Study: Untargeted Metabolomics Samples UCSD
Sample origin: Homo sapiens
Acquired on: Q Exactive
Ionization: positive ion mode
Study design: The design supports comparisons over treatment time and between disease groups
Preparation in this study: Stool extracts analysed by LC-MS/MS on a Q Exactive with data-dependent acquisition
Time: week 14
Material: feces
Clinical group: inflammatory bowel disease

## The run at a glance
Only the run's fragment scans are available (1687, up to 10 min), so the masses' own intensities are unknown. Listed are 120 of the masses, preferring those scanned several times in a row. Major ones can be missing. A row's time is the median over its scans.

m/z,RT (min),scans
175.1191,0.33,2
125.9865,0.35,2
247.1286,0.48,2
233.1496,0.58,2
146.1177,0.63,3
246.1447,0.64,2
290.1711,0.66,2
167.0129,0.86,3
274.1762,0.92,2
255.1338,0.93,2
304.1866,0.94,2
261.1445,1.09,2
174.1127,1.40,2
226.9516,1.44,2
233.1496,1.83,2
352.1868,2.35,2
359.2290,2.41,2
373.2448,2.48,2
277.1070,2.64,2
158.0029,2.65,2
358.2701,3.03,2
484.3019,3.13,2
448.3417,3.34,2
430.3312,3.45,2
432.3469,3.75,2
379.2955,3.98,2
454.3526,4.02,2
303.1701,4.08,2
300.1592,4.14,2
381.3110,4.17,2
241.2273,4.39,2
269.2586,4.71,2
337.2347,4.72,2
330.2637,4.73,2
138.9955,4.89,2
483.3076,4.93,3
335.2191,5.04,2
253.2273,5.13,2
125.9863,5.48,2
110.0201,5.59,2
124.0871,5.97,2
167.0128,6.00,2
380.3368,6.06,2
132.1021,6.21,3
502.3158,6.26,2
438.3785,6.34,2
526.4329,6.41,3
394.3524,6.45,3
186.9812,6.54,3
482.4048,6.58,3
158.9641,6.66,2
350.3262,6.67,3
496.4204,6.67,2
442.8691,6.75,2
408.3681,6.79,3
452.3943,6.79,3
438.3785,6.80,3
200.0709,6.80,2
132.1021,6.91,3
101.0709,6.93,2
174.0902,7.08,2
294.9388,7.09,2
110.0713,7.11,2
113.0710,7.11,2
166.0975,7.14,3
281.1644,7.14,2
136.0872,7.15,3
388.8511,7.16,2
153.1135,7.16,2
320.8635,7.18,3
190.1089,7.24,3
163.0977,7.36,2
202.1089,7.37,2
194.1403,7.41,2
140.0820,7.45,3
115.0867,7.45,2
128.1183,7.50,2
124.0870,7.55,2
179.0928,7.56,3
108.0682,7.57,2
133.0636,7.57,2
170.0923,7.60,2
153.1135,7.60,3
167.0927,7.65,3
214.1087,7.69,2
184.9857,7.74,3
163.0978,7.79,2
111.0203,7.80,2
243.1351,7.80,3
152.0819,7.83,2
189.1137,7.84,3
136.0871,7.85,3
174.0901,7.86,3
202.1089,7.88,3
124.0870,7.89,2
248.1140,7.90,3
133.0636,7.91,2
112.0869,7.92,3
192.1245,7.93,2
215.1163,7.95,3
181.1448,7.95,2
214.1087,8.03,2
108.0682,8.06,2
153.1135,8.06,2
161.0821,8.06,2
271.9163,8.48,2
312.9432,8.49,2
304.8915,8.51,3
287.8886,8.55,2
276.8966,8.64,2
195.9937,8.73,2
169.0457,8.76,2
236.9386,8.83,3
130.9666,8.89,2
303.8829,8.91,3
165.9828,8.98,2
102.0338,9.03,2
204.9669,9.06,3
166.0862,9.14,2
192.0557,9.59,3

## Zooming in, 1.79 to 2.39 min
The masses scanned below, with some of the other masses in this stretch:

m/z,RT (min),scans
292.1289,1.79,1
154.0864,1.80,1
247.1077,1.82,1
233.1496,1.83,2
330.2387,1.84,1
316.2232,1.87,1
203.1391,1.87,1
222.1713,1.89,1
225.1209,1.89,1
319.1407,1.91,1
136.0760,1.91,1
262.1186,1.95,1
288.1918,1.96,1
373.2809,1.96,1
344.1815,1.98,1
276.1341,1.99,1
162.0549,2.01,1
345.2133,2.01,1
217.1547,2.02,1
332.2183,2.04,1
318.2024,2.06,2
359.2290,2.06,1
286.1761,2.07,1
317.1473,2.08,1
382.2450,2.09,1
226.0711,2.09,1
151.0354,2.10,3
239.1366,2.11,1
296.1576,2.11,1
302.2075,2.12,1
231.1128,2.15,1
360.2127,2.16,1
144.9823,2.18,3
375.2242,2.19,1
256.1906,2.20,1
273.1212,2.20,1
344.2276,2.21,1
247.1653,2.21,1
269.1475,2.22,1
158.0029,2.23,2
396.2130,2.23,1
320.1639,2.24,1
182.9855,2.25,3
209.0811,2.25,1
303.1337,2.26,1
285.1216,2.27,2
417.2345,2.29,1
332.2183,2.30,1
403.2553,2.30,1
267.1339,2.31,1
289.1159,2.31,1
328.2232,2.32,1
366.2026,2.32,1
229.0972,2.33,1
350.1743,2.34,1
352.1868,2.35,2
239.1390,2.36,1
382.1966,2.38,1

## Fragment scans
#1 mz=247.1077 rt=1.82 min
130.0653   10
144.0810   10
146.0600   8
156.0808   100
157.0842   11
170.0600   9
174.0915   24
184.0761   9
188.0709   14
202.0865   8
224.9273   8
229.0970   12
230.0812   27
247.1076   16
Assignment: Likely formula C13H14N2O3 ([M+H]+, ion C13H15N2O3+). (p = 0.95).
Assigned peaks:
247.1076: C13H15N2O3+ precursor
230.0812: C13H12NO3+ (NH3 lost)
229.0970: C13H13N2O2+ (H2O lost)
202.0865: C12H12NO2+ (CH3NO lost)
188.0709: C11H10NO2+ (C2H5NO lost)
184.0761: C12H10NO+ (CH5NO2 lost)
174.0915: C11H12NO+ (C2H3NO2 lost)
170.0600: C11H8NO+ (C2H7NO2 lost)
156.0808: C11H10N+ (C2H5NO3 lost)
146.0600: C9H8NO+
144.0810: C10H10N+
130.0653: C9H8N+
Possible structures for C13H14N2O3 [M+H]+ (probability):
O=C(O)C1Cc2c([nH]c3ccccc23)C(CO)N1 0.43
2-amino-5-(1H-indol-3-yl)-4-oxopentanoic acid, NC(CC(=O)Cc1c[nH]c2ccccc12)C(=O)O 0.04
other 0.53

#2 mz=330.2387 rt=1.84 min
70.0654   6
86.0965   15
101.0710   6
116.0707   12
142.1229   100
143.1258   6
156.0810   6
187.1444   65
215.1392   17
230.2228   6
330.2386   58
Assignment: The ion is C16H32N3O4+. (p = 0.95).
Assigned peaks:
330.2386: C16H32N3O4+ precursor
230.2228: C12H28N3O+
215.1392: C10H19N2O3+
187.1444: C9H19N2O2+
156.0810: C11H10N+
142.1229: C8H16NO+
116.0707: C5H10NO2+
101.0710: C4H9N2O+
86.0965: C5H12N+
70.0654: C4H8N+

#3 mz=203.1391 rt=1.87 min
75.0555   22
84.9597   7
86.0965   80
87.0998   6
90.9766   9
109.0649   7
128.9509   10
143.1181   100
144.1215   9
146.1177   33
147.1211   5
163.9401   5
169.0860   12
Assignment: Likely formula C9H18N2O3 ([M+H]+, ion C9H19N2O3+). (p = 0.99). Class: Carboxylic acids and derivatives.
Assigned peaks:
146.1177: C7H16NO2+ (C2H3NO lost)
143.1181: C7H15N2O+ (C2H4O2 lost)
109.0649: C7H9O+
86.0965: C5H12N+
75.0555: C2H7N2O+
Possible structures for C9H18N2O3 [M+H]+ (probability):
methyl (2S,3S)-2-[(2-aminoacetyl)amino]-3-methylpentanoate, CCC(C)C(NC(=O)CN)C(=O)OC 0.31
methyl (2S)-2-[(2-aminoacetyl)amino]-4-methylpentanoate, COC(=O)C(CC(C)C)NC(=O)CN 0.06
other 0.63

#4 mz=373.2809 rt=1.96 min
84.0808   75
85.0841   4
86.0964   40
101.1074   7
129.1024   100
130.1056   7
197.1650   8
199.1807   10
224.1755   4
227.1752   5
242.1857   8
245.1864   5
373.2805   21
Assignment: Likely formula C18H36N4O4 ([M+H]+, ion C18H37N4O4+). (p = 0.99). Class: Polypeptides.
Assigned peaks:
373.2805: C18H37N4O4+ precursor
245.1864: C12H25N2O3+
242.1857: C12H24N3O2+
227.1752: C12H23N2O2+
224.1755: C12H22N3O+
199.1807: C11H23N2O+
197.1650: C11H21N2O+
129.1024: C6H13N2O+
101.1074: C5H13N2+
86.0964: C5H12N+
84.0808: C5H10N+
Possible structures for C18H36N4O4 [M+H]+ (probability):
Lys-Leu-Leu, CC(C)CC(NC(=O)C(CC(C)C)NC(=O)C(N)CCCCN)C(=O)O 0.08
Lys-Leu-Ile, CCC(C)C(NC(=O)C(CC(C)C)NC(=O)C(N)CCCCN)C(=O)O 0.04
Lys-Ile-Leu, CCC(C)C(NC(=O)C(N)CCCCN)C(=O)NC(CC(C)C)C(=O)O 0.04
Lys-Ile-Ile, CCC(C)C(NC(=O)C(NC(=O)C(N)CCCCN)C(C)CC)C(=O)O 0.04
other 0.80

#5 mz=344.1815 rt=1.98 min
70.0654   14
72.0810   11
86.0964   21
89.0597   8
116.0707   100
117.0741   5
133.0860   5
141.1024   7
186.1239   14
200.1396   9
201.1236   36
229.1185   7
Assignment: [M+H]+ of C15H25N3O6; a weak lead is Asp-Ile-Pro, CCC(C)C(NC(=O)C(N)CC(=O)O)C(=O)N1CCCC1C(=O)O or something close to it. (p = 0.56). Class: Carboxylic acids and derivatives.
Assigned peaks:
229.1185: C10H17N2O4+
201.1236: C9H17N2O3+
200.1396: C9H18N3O2+
186.1239: C8H16N3O2+
141.1024: C7H13N2O+
133.0860: C6H13O3+
116.0707: C5H10NO2+
89.0597: C4H9O2+
86.0964: C5H12N+
72.0810: C4H10N+
70.0654: C4H8N+

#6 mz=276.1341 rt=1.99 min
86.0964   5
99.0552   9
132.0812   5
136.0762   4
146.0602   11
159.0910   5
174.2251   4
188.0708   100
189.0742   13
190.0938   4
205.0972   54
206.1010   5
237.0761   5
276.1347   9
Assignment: Likely Alanyl-tryptophan, CC(N)C(=O)NC(Cc1c[nH]c2ccccc12)C(=O)O or a close isomer (C14H17N3O3, [M+H]+). (p = 0.71). Class: Carboxylic acids and derivatives.
Assigned peaks:
276.1347: C14H18N3O3+ precursor
205.0972: C11H13N2O2+ (C3H5NO lost)
188.0708: C11H10NO2+ (C3H8N2O lost)
159.0910: C10H11N2+
146.0602: C9H8NO+
136.0762: C8H10NO+
132.0812: C9H10N+
99.0552: C4H7N2O+
86.0964: C5H12N+

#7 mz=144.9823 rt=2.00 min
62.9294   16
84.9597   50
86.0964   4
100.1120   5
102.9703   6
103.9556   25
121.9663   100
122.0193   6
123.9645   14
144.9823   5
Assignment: Likely inorganic or metal-containing ion. (p = 0.80)

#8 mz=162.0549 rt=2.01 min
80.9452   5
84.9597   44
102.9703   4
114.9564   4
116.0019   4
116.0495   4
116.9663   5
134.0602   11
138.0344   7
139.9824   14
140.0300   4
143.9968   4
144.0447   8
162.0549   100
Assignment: Tentative composition C9H8NO2+.

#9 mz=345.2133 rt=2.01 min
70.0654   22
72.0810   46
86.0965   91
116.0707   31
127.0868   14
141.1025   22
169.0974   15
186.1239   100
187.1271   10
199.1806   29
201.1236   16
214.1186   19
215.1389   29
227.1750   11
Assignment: Likely formula C15H28N4O5 ([M+H]+, ion C15H29N4O5+). (p = 0.97).
Assigned peaks:
227.1750: C12H23N2O2+
215.1389: C10H19N2O3+
214.1186: C9H16N3O3+
201.1236: C9H17N2O3+
199.1806: C11H23N2O+
186.1239: C8H16N3O2+
169.0974: C8H13N2O2+
141.1025: C7H13N2O+
127.0868: C6H11N2O+
116.0707: C5H10NO2+
86.0965: C5H12N+
72.0810: C4H10N+
70.0654: C4H8N+

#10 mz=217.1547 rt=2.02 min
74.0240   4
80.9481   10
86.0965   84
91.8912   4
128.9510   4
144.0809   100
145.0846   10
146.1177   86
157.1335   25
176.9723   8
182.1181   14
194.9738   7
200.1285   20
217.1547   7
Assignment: Likely formula C10H20N2O3 ([M+H]+, ion C10H21N2O3+). This scan alone may not settle the call. (p = 0.78).
Assigned peaks:
217.1547: C10H21N2O3+ precursor
200.1285: C10H18NO3+ (NH3 lost)
182.1181: C10H16NO2+ (H2O + NH3 lost)
157.1335: C8H17N2O+ (C2H4O2 lost)
146.1177: C7H16NO2+ (C3H5NO lost)
86.0965: C5H12N+
74.0240: C2H4NO2+

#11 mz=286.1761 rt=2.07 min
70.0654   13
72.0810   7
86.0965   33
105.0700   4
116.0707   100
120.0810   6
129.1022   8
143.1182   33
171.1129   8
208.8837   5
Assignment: Likely formula C13H23N3O4 ([M+H]+, ion C13H24N3O4+). (p = 0.96). Class: Carboxylic acids and derivatives.
Assigned peaks:
171.1129: C8H15N2O2+
143.1182: C7H15N2O+
129.1022: C6H13N2O+
120.0810: C8H10N+
116.0707: C5H10NO2+
105.0700: C8H9+
86.0965: C5H12N+
72.0810: C4H10N+
70.0654: C4H8N+
Possible structures for C13H23N3O4 [M+H]+ (probability):
Ala-Val-Pro, CC(N)C(=O)NC(C(=O)N1CCCC1C(=O)O)C(C)C 0.51
Val-Ala-Pro, CC(NC(=O)C(N)C(C)C)C(=O)N1CCCC1C(=O)O 0.04
CC(C)CC(N)C(=O)NCC(=O)N1CCCC1C(=O)O 0.04
other 0.41

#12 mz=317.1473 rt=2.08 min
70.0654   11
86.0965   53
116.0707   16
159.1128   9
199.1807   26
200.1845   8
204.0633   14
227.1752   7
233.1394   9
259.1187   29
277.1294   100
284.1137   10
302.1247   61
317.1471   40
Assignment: [M+Na]+ of C15H22N2O4; a weak lead is H-Leu-Tyr-OH, CC(C)CC(N)C(=O)NC(Cc1ccc(O)cc1)C(=O)O or something close to it. (p = 0.57). Class: Carboxylic acids and derivatives.
Assigned peaks:
317.1471: C15H22N2NaO4+ precursor
302.1247: C14H19N2NaO4+•
277.1294: C13H20NNaO4+•
259.1187: C13H18NNaO3+•
204.0633: C9H11NNaO3+
159.1128: C7H15N2O2+
116.0707: C5H10NO2+
86.0965: C5H12N+
70.0654: C4H8N+
Possible structures for C15H22N2O4 [M+Na]+ (probability):
H-Leu-Tyr-OH, CC(C)CC(N)C(=O)NC(Cc1ccc(O)cc1)C(=O)O 0.06
H-Tyr-Ile-OH, CCC(C)C(NC(=O)C(N)Cc1ccc(O)cc1)C(=O)O 0.05
H-Tyr-Leu-OH, CC(C)CC(NC(=O)C(N)Cc1ccc(O)cc1)C(=O)O 0.04
Ile-Tyr, CCC(C)C(N)C(=O)NC(Cc1ccc(O)cc1)C(=O)O 0.04
other 0.81

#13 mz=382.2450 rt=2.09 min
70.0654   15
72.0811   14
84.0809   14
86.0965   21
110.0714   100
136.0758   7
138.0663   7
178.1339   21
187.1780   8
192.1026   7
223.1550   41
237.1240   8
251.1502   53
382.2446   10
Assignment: [M+H]+ of C18H31N5O4; a weak lead is CCC(C)C(NC(=O)C(Cc1cnc[nH]1)NC(=O)C(N)CC(C)C)C(=O)O or something close to it. (p = 0.52). Class: Polypeptides.
Assigned peaks:
382.2446: C18H32N5O4+ precursor
251.1502: C12H19N4O2+
237.1240: C12H17N2O3+
223.1550: C11H19N4O+
192.1026: C11H14NO2+
178.1339: C10H16N3+
138.0663: C6H8N3O+
136.0758: C8H10NO+
110.0714: C5H8N3+
86.0965: C5H12N+
84.0809: C5H10N+
72.0811: C4H10N+
70.0654: C4H8N+

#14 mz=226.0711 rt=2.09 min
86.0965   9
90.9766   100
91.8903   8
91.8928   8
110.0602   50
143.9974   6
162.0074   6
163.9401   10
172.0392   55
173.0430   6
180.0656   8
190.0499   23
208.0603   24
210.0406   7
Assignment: Likely formula C10H11NO5 ([M+H]+, ion C10H12NO5+). (p = 0.72).
Assigned peaks:
210.0406: C9H8NO5+ (CH4 lost)
208.0603: C10H10NO4+ (H2O lost)
190.0499: C10H8NO3+ (2 H2O lost)
180.0656: C9H10NO3+ (CH2O2 lost)
172.0392: C10H6NO2+ (3 H2O lost)
110.0602: C6H8NO+

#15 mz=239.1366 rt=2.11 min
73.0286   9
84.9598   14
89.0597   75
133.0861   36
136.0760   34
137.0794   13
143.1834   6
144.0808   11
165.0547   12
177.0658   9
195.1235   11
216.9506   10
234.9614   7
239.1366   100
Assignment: Elutes with scan 10, and together they fit one molecule, C10H20N2O3, as [M+H]+ there and [M+Na]+ here. The ion is then C10H20N2NaO3+.
Assigned peaks:
239.1366: C10H20N2NaO3+ precursor
144.0808: C10H10N+
136.0760: C8H10NO+
133.0861: C6H13O3+
89.0597: C4H9O2+
73.0286: C3H5O2+

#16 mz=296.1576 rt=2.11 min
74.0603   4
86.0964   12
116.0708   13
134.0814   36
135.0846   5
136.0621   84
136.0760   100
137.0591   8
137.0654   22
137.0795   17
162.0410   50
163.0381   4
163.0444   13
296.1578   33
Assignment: Likely formula C12H23N3O4 ([M+Na]+, ion C12H23N3NaO4+). (p = 0.89). Class: Carboxylic acids and derivatives. This ion alone may not settle the call.
Assigned peaks:
296.1578: C12H23N3NaO4+ precursor
137.0591: C8H9O2+
136.0760: C8H10NO+
134.0814: C5H12NO3+
116.0708: C5H10NO2+
86.0964: C5H12N+
74.0603: C3H8NO+

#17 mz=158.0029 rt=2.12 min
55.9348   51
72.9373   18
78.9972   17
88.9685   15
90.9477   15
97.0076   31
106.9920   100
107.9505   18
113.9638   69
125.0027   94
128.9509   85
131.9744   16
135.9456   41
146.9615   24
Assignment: Reads as iron adduct ion (FeC5H10O2+). This scan alone may not settle the call. (p = 0.95)

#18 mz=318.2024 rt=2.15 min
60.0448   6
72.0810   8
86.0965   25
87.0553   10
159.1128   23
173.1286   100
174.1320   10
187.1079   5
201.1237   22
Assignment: Likely formula C14H27N3O5 ([M+H]+, ion C14H28N3O5+). (p = 0.98). Class: Carboxylic acids and derivatives.
Assigned peaks:
201.1237: C9H17N2O3+
187.1079: C8H15N2O3+
173.1286: C8H17N2O2+
159.1128: C7H15N2O2+
87.0553: C3H7N2O+
86.0965: C5H12N+
72.0810: C4H10N+
60.0448: C2H6NO+
Possible structures for C14H27N3O5 [M+H]+ (probability):
Ser-Val-Ile, CCC(C)C(NC(=O)C(NC(=O)C(N)CO)C(C)C)C(=O)O 0.20
Ser-Val-Leu, CC(C)CC(NC(=O)C(NC(=O)C(N)CO)C(C)C)C(=O)O 0.15
Ser-Leu-Val, CC(C)CC(NC(=O)C(N)CO)C(=O)NC(C(=O)O)C(C)C 0.07
other 0.58

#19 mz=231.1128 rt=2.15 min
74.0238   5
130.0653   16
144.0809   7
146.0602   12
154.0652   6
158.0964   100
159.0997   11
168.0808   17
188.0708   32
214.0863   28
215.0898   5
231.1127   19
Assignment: Tetrahydroharman-3-carboxylic acid, C13H14N2O2, [M+H]+, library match (level 2). SMILES CC1NC(C(=O)O)Cc2c1[nH]c1ccccc21. Belongs to Alkaloids and derivatives > Harmala alkaloids.
Assigned peaks:
231.1127: C13H15N2O2+ precursor
214.0863: C13H12NO2+ (NH3 lost)
188.0708: C11H10NO2+ (C2H5N lost)
168.0808: C12H10N+ (CH5NO2 lost)
158.0964: C11H12N+ (C2H3NO2 lost)
154.0652: C11H8N+ (C2H7NO2 lost)
146.0602: C9H8NO+ (C4H7NO lost)
144.0809: C10H10N+ (C3H5NO2 lost)
130.0653: C9H8N+ indolylmethyl (quinolinium)
74.0238: C2H4NO2+

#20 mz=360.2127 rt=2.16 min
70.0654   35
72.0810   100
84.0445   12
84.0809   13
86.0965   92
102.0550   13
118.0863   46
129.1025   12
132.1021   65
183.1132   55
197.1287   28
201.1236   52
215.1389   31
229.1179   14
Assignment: [M+H]+ of C16H29N3O6; a weak lead is Glu-Val-Ile, CCC(C)C(NC(=O)C(NC(=O)C(N)CCC(=O)O)C(C)C)C(=O)O or something close to it. (p = 0.52).
Assigned peaks:
229.1179: C10H17N2O4+
215.1389: C10H19N2O3+
201.1236: C9H17N2O3+
197.1287: C10H17N2O2+
183.1132: C9H15N2O2+
132.1021: C6H14NO2+
129.1025: C6H13N2O+
118.0863: C5H12NO2+
102.0550: C4H8NO2+
86.0965: C5H12N+
84.0809: C5H10N+
84.0445: C4H6NO+
72.0810: C4H10N+
70.0654: C4H8N+
Possible structures for C16H29N3O6 [M+H]+ (probability):
Glu-Val-Ile, CCC(C)C(NC(=O)C(NC(=O)C(N)CCC(=O)O)C(C)C)C(=O)O 0.25
Glu-Val-Leu, CC(C)CC(NC(=O)C(NC(=O)C(N)CCC(=O)O)C(C)C)C(=O)O 0.13
other 0.62

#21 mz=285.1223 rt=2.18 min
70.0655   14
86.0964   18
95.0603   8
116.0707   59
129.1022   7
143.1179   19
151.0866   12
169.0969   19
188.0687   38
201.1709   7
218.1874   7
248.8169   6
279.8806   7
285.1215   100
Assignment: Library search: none. No confident formula. Fragments with one fitting formula: 169.0969 C8H13N2O2+, 151.0866 C8H11N2O+, 143.1179 C7H15N2O+, 129.1022 C6H13N2O+, 116.0707 C5H10NO2+, 95.0603 C5H7N2+, 86.0964 C5H12N+, 70.0655 C4H8N+.

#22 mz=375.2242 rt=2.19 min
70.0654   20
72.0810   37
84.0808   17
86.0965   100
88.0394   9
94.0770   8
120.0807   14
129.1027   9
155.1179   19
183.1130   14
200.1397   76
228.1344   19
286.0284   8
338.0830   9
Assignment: Tentative composition C16H31N4O6+. This ion alone may not settle the call. (p = 0.55).
Assigned peaks:
228.1344: C10H18N3O3+
200.1397: C9H18N3O2+
183.1130: C9H15N2O2+
155.1179: C8H15N2O+
129.1027: C6H13N2O+
120.0807: C8H10N+
88.0394: C3H6NO2+
86.0965: C5H12N+
84.0808: C5H10N+
72.0810: C4H10N+
70.0654: C4H8N+

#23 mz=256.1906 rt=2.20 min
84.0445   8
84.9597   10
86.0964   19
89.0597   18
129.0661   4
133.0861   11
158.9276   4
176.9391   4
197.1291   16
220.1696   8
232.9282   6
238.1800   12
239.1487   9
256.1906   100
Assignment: Tentative composition C14H26NO3+.

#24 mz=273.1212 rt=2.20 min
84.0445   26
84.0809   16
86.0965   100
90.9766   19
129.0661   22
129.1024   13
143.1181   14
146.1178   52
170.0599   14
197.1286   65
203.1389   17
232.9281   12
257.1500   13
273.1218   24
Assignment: Likely formula C13H18N2O3 ([M+Na]+, ion C13H18N2NaO3+). (p = 0.88). Class: Carboxylic acids and derivatives. This ion alone may not settle the call.
Assigned peaks:
273.1218: C13H18N2NaO3+ precursor
197.1286: C10H17N2O2+ (C3HNaO lost)
170.0599: C11H8NO+
146.1178: C7H16NO2+
143.1181: C7H15N2O+
129.1024: C6H13N2O+
129.0661: C5H9N2O2+
86.0965: C5H12N+
84.0809: C5H10N+
84.0445: C4H6NO+

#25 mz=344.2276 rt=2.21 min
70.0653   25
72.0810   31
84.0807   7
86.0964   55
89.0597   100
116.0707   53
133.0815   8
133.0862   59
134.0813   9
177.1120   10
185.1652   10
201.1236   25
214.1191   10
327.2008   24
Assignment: Tentative composition C14H34NO8+. (p = 0.89).
Assigned peaks:
327.2008: C14H31O8+ (NH3 lost)
177.1120: C8H17O4+
133.0862: C6H13O3+
89.0597: C4H9O2+

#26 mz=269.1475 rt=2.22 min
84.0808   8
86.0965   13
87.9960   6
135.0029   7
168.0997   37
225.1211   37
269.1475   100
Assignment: Likely formula C11H22N2O4 ([M+Na]+, ion C11H22N2NaO4+). (p = 0.78). Class: Carboxylic acids and derivatives.
Assigned peaks:
269.1475: C11H22N2NaO4+ precursor
225.1211: C9H18N2NaO3+ (C2H4O lost)
168.0997: C7H15NNaO2+
86.0965: C5H12N+
84.0808: C5H10N+

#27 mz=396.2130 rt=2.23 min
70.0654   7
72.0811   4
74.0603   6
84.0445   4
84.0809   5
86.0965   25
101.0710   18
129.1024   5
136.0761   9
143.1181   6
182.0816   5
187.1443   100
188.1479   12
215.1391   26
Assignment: Likely formula C19H29N3O6 ([M+H]+, ion C19H30N3O6+). (p = 0.99). Class: Polypeptides.
Assigned peaks:
215.1391: C10H19N2O3+
187.1443: C9H19N2O2+
182.0816: C9H12NO3+
143.1181: C7H15N2O+
136.0761: C8H10NO+
129.1024: C6H13N2O+
101.0710: C4H9N2O+
86.0965: C5H12N+
84.0809: C5H10N+
84.0445: C4H6NO+
74.0603: C3H8NO+
72.0811: C4H10N+
70.0654: C4H8N+
Possible structures for C19H29N3O6 [M+H]+ (probability):
Thr-Leu-Tyr, CC(C)CC(NC(=O)C(N)C(C)O)C(=O)NC(Cc1ccc(O)cc1)C(=O)O 0.27
Thr-Ile-Tyr, CCC(C)C(NC(=O)C(N)C(C)O)C(=O)NC(Cc1ccc(O)cc1)C(=O)O 0.11
other 0.62

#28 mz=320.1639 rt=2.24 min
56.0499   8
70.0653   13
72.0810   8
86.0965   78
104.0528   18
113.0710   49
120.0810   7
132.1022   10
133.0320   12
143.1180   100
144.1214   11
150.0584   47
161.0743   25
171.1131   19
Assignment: Likely formula C13H25N3O4S ([M+H]+, ion C13H26N3O4S+). (p = 0.98).
Assigned peaks:
171.1131: C8H15N2O2+
161.0743: C6H13N2OS+
150.0584: C5H12NO2S+
143.1180: C7H15N2O+
133.0320: C5H9O2S+
132.1022: C6H14NO2+
120.0810: C8H10N+
113.0710: C5H9N2O+
104.0528: C4H10NS+
86.0965: C5H12N+
72.0810: C4H10N+
70.0653: C4H8N+
56.0499: C3H6N+
Possible structures for C13H25N3O4S [M+H]+ (probability):
Gly-Leu-Met, CSCCC(NC(=O)C(CC(C)C)NC(=O)CN)C(=O)O 0.21
Gly-Ile-Met, CCC(C)C(NC(=O)CN)C(=O)NC(CCSC)C(=O)O 0.04
other 0.75

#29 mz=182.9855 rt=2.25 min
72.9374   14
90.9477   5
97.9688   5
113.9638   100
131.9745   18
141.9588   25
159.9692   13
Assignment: Likely inorganic or metal-containing ion. (p = 0.80)

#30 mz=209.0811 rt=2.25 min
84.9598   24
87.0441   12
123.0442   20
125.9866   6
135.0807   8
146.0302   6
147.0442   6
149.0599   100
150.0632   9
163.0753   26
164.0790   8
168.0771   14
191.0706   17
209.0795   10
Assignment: The ion is C11H13O4+. (p = 1.00).
Assigned peaks:
209.0795: C11H13O4+ precursor
191.0706: C11H11O3+ (H2O lost)
163.0753: C10H11O2+ (CH2O2 lost)
149.0599: C9H9O2+ (C2H4O2 lost)
147.0442: C9H7O2+ (C2H6O2 lost)
135.0807: C9H11O+ (C2H2O3 lost)
123.0442: C7H7O2+ (C4H6O2 lost)
87.0441: C4H7O2+

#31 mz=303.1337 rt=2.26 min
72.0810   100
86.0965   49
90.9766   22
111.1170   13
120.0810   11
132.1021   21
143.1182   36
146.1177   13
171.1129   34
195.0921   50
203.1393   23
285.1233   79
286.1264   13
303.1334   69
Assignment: Likely formula C16H18N2O4 ([M+H]+, ion C16H19N2O4+). This scan alone may not settle the call. (p = 0.83).
Assigned peaks:
303.1334: C16H19N2O4+ precursor
285.1233: C16H17N2O3+ (H2O lost)
195.0921: C13H11N2+
171.1129: C8H15N2O2+
132.1021: C6H14NO2+
120.0810: C8H10N+
111.1170: C8H15+
86.0965: C5H12N+
72.0810: C4H10N+
Possible structures for C16H18N2O4 [M+H]+ (probability):
Aspergillspin B, OCC(O)C(O)CC(O)c1nccc2c1[nH]c1ccccc12 0.42
other 0.58

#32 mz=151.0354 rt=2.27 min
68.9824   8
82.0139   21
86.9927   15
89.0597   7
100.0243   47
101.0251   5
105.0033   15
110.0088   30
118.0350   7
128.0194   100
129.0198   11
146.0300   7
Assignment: Reads as magnesium adduct ion (MgC5H7N2O2+). (p = 0.79)

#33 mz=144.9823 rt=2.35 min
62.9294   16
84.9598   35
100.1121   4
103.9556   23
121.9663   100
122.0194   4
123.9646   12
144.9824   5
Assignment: Likely inorganic or metal-containing ion. (p = 0.80)

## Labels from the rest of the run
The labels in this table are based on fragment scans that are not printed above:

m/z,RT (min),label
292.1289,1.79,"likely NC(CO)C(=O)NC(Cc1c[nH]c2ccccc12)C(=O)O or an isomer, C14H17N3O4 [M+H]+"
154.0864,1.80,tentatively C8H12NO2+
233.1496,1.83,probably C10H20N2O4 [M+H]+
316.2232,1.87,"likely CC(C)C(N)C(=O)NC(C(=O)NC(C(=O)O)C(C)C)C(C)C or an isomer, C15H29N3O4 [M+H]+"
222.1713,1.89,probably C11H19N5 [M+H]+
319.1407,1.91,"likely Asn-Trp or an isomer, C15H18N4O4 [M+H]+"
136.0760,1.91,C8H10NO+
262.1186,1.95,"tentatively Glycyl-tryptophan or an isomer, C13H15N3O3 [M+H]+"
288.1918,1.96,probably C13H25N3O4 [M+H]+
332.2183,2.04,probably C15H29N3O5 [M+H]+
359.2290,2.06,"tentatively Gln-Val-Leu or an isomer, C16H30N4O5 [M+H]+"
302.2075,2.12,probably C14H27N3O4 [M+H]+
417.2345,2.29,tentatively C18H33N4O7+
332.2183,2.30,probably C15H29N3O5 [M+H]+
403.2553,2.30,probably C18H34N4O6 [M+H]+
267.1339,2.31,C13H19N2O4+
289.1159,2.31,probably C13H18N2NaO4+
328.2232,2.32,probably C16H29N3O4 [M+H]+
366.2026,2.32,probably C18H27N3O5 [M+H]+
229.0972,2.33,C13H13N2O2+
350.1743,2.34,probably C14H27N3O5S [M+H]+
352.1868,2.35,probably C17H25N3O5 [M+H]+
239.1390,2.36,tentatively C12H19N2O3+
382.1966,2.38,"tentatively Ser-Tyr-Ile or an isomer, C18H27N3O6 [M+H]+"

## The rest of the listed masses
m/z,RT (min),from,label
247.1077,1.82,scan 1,probably C13H14N2O3 [M+H]+
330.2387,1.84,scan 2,C16H32N3O4+
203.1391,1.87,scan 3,probably C9H18N2O3 [M+H]+
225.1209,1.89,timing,probably [M+Na]+ of the molecule that gives 203.1391 (C9H18N2O3)
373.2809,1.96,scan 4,probably C18H36N4O4 [M+H]+
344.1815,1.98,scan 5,"tentatively Asp-Ile-Pro or an isomer, C15H25N3O6 [M+H]+"
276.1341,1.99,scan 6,"likely Alanyl-tryptophan or an isomer, C14H17N3O3 [M+H]+"
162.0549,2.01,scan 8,tentatively C9H8NO2+
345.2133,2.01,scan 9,probably C15H28N4O5 [M+H]+
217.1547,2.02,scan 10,probably C10H20N2O3 [M+H]+
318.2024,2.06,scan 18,probably C14H27N3O5 [M+H]+
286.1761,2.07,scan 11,probably C13H23N3O4 [M+H]+
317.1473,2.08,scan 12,"tentatively H-Leu-Tyr-OH or an isomer, C15H22N2O4 [M+Na]+"
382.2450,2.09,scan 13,"tentatively CCC(C)C(NC(=O)C(Cc1cnc[nH]1)NC(=O)C(N)CC(C)C)C(=O)O or an isomer, C18H31N5O4 [M+H]+"
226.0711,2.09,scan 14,probably C10H11NO5 [M+H]+
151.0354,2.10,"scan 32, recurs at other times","probably a magnesium adduct ion (perhaps background, or a peak's tail)"
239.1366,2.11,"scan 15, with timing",probably [M+Na]+ of the molecule that gives 217.1547 (C10H20N2O3)
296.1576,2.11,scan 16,probably C12H23N3O4 [M+Na]+
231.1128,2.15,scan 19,"putatively Tetrahydroharman-3-carboxylic acid, C13H14N2O2 [M+H]+"
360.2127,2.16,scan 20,"tentatively Glu-Val-Ile or an isomer, C16H29N3O6 [M+H]+"
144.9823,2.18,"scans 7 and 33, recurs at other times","probably an inorganic or metal-containing ion (perhaps background, or a peak's tail)"
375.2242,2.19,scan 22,tentatively C16H31N4O6+
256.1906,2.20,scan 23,tentatively C14H26NO3+
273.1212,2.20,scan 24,probably C13H18N2O3 [M+Na]+
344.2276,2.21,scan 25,tentatively C14H34NO8+
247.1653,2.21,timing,probably [M+H]+ of the molecule that gives 269.1475 (C11H22N2O4)
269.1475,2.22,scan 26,probably C11H22N2O4 [M+Na]+
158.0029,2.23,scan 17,probably an iron adduct ion
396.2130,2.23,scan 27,probably C19H29N3O6 [M+H]+
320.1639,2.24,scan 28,probably C13H25N3O4S [M+H]+
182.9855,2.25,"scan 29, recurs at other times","probably an inorganic or metal-containing ion (perhaps background, or a peak's tail)"
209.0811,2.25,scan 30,C11H13O4+
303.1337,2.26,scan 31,probably C16H18N2O4 [M+H]+
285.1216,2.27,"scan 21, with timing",probably [M+K]+ of the molecule that gives 269.1475 (C11H22N2O4)

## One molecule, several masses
- At 1.87 min, 2 masses probably come from one molecule, C9H18N2O3: 203.1391 [M+H]+ and 225.1209 [M+Na]+.
- At 2.02 min, 2 masses probably come from one molecule, C10H20N2O3: 217.1547 [M+H]+ and 239.1366 [M+Na]+.
- At 2.22 min, 3 masses probably come from one molecule, C11H22N2O4: 269.1475 [M+Na]+, 247.1653 [M+H]+ and 285.1216 [M+K]+.